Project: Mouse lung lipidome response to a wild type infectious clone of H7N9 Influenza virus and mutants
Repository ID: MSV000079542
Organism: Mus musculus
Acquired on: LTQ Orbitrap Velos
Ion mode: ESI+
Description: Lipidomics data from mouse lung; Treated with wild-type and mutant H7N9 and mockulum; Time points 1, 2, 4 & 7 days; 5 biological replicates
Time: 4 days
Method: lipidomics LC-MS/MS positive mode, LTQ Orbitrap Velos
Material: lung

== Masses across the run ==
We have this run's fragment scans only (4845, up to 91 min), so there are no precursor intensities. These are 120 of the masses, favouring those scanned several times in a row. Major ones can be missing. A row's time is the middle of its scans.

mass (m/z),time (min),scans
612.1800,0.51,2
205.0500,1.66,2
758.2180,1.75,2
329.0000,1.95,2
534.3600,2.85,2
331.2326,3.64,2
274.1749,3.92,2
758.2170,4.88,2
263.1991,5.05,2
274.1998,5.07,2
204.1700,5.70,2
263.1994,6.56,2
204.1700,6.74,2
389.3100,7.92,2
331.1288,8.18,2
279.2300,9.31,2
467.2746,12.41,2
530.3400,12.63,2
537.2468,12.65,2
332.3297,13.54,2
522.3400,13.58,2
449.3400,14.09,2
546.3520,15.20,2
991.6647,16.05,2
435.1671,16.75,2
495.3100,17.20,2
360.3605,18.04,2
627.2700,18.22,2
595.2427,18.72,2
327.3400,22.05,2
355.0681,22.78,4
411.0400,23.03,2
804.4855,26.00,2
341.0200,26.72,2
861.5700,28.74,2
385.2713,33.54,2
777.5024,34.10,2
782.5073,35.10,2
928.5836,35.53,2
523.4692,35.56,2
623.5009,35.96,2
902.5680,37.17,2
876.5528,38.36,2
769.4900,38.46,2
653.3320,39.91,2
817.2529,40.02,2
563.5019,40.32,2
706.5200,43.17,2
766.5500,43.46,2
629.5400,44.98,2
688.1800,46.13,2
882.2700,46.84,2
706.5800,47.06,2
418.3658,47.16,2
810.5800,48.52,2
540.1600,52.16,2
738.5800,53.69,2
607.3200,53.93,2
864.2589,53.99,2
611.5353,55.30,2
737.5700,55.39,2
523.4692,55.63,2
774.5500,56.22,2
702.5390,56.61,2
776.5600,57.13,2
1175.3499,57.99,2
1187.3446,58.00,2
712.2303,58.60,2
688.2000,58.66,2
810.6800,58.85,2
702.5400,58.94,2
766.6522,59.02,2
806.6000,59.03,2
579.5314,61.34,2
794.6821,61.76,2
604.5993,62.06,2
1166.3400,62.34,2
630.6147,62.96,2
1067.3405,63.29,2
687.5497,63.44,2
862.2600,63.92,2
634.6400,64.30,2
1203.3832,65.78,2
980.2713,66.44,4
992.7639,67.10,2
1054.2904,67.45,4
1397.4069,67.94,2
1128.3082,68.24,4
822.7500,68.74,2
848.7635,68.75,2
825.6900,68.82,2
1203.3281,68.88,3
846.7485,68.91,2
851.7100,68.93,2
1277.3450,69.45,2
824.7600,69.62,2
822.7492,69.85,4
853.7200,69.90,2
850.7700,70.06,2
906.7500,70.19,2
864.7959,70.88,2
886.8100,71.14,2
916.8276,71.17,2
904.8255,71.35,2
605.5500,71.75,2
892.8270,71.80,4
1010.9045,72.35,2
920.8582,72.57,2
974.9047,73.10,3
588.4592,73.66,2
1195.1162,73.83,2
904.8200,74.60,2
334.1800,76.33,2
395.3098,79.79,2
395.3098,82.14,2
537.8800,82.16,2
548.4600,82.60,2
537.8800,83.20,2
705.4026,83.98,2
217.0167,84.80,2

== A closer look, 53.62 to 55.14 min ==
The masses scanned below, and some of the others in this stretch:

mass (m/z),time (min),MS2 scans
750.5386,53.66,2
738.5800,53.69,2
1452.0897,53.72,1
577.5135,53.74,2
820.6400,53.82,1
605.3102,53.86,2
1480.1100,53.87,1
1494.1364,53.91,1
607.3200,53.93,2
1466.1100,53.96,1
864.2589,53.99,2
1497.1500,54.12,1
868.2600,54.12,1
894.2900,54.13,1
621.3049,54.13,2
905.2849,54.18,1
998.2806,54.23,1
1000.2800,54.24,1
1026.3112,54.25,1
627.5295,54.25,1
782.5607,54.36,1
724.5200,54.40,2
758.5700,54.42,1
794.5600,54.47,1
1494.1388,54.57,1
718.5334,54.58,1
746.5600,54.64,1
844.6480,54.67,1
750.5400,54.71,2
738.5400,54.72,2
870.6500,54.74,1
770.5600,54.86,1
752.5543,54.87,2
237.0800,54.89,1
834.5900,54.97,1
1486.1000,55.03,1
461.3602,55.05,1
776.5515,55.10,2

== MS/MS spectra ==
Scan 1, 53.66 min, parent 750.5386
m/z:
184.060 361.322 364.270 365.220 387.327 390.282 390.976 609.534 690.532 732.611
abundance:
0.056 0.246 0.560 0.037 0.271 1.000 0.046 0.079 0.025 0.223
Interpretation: Ion formula probably C43H77NO7P+.

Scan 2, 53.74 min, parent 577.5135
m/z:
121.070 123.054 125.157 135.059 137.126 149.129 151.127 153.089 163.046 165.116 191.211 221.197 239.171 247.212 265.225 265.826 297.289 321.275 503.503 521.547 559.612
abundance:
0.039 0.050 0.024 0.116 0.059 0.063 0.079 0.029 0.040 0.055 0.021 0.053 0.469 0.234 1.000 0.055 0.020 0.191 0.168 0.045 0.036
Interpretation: Composition C37H69O4+; not identified further. A better scan would help confirm this.

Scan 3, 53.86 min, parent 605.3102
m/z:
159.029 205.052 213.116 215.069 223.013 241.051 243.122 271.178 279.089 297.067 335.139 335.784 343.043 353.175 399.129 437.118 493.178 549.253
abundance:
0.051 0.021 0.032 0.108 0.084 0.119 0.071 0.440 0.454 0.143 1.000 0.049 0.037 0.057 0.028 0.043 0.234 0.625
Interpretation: Composition C33H51O6P2+; not identified further. A better scan would help confirm this.

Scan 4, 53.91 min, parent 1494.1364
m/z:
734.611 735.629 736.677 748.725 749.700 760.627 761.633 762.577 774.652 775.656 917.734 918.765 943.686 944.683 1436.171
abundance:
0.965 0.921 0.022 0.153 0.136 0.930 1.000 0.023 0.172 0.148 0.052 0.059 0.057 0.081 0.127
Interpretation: Ion formula probably C80H164N2NaO16P2+. This ion alone may not settle the call. Some main peaks are unassigned, so the spectrum may be mixed.

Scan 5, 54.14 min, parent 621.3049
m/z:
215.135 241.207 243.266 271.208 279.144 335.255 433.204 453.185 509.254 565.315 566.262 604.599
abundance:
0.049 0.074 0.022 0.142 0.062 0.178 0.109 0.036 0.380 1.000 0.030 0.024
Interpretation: Composition C33H51O7P2+; not identified further. A better scan would help confirm this.

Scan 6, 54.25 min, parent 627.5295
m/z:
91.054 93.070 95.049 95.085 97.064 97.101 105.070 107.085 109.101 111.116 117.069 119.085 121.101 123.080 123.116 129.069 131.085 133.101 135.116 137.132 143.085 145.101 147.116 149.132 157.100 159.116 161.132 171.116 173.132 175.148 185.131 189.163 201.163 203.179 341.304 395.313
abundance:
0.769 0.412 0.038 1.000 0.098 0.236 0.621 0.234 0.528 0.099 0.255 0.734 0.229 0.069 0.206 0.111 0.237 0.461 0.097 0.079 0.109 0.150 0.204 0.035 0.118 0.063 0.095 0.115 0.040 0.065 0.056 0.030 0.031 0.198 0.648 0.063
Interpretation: Ion formula probably C41H71O4+.
Peak assignments: m/z 395.313 C24H43O4+; m/z 341.304 C21H41O3+; m/z 203.179 C15H23+; m/z 185.131 C14H17+; m/z 175.148 C13H19+; m/z 171.116 C13H15+; m/z 161.132 C12H17+; m/z 159.116 C12H15+; m/z 157.100 C12H13+; m/z 147.116 C11H15+; m/z 145.101 C11H13+; m/z 143.085 C11H11+; m/z 137.132 C10H17+; m/z 135.116 C10H15+; m/z 133.101 C10H13+; m/z 131.085 C10H11+; m/z 129.069 C10H9+; m/z 123.116 C9H15+; m/z 123.080 C8H11O+; m/z 121.101 C9H13+; m/z 119.085 C9H11+; m/z 117.069 C9H9+; m/z 111.116 C8H15+; m/z 109.101 C8H13+; m/z 107.085 C8H11+; m/z 105.070 C8H9+; m/z 97.101 C7H13+; m/z 97.064 C6H9O+; m/z 95.085 C7H11+; m/z 93.070 C7H9+; m/z 91.054 C7H7+

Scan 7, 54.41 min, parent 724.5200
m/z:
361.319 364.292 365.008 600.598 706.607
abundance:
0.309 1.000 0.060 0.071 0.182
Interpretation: Composition C41H75NO7P+; not identified further. A better scan would help confirm this.

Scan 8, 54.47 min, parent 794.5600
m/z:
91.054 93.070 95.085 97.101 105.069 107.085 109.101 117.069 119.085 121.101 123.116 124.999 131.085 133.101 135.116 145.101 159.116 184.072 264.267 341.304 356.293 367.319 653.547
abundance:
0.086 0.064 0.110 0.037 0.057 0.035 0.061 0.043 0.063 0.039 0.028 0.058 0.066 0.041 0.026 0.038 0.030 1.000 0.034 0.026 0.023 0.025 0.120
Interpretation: By mass alone: 131.085 C10H11+, 119.085 C9H11+, 109.101 C8H13+, 105.069 C8H9+, 95.085 C7H11+, 93.070 C7H9+, 91.054 C7H7+.

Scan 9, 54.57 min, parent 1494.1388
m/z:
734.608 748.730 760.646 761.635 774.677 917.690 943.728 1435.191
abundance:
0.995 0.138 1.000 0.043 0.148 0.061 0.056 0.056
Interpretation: Ion formula probably C80H164N2NaO16P2+. This ion alone may not settle the call. Some main peaks are unassigned, so the spectrum may be mixed.

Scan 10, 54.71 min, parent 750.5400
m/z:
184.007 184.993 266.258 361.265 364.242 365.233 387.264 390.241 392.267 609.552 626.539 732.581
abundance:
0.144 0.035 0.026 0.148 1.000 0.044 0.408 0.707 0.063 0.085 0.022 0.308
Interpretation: Composition C43H77NO7P+; not identified further. A better scan would help confirm this.

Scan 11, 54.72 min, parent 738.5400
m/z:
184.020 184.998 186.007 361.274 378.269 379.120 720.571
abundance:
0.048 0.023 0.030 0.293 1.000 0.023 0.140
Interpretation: Ion formula probably C42H77NO7P+. A better scan would help confirm this.

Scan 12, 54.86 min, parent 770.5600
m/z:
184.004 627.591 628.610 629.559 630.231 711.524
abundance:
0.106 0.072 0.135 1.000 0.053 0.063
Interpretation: Tentatively the lipid PC 33:0 (C41H82NO8P, [M+Na]+). This ion alone may not settle the call. (p = 0.62).
Peak assignments: m/z 711.524 C39H77NaO7P+; m/z 629.559 C38H78O4P+; m/z 627.591 C39H79O5+

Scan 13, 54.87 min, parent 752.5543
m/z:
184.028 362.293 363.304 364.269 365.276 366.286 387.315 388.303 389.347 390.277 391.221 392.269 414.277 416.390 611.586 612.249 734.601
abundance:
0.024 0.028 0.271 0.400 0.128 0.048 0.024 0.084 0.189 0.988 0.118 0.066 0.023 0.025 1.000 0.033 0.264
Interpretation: Ion formula probably C43H79NO7P+.

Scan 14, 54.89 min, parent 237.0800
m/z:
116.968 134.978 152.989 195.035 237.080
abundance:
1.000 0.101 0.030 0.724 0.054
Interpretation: Reads as inorganic or metal-containing ion. (p = 0.93)

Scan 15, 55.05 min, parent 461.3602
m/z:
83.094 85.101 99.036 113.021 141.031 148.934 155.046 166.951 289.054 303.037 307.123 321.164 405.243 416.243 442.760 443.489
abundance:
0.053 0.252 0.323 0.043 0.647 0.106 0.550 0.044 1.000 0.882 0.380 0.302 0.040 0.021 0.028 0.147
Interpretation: Ion formula probably C29H49O4+. A better scan would help confirm this. Some main peaks are unassigned, so the spectrum may be mixed.

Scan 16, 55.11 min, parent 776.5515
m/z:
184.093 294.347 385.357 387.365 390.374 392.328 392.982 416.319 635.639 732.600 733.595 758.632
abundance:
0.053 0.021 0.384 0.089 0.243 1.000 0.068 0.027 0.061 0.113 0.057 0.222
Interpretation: Composition C45H79NO7P+; not identified further. (p = 0.98) Class: Glycerophospholipids. A better scan would help confirm this.

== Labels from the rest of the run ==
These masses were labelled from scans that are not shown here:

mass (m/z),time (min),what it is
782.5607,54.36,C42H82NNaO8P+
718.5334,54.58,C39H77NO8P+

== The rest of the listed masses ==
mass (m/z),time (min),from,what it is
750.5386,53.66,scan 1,tentatively C43H77NO7P+
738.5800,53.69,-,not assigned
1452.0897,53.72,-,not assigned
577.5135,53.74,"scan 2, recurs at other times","probably C37H69O4+ (perhaps background, or a peak's tail)"
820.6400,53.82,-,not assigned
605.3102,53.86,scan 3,probably C33H51O6P2+
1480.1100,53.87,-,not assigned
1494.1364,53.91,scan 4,tentatively C80H164N2NaO16P2+ (the spectrum may be mixed)
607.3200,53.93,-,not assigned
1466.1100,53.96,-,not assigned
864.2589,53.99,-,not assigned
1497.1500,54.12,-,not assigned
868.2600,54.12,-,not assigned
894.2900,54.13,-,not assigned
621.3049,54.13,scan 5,probably C33H51O7P2+
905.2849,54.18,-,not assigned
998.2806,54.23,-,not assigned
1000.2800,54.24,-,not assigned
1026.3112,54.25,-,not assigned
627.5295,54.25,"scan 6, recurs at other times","tentatively C41H71O4+ (perhaps background, or a peak's tail)"
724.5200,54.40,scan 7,probably C41H75NO7P+
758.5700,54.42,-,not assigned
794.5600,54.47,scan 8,not assigned
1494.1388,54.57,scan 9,tentatively C80H164N2NaO16P2+ (the spectrum may be mixed)
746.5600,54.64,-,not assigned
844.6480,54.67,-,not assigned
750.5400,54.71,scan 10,probably C43H77NO7P+
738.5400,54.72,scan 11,tentatively C42H77NO7P+
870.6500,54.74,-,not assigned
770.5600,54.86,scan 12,"tentatively PC 33:0, C41H82NO8P [M+Na]+"
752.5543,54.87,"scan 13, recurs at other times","tentatively C43H79NO7P+ (perhaps background, or a peak's tail)"
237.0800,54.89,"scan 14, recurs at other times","probably an inorganic or metal-containing ion (perhaps background, or a peak's tail)"
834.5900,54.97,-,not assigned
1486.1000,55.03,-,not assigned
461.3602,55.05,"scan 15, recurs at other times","tentatively C29H49O4+ (the spectrum may be mixed) (perhaps background, or a peak's tail)"
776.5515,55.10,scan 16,probably C45H79NO7P+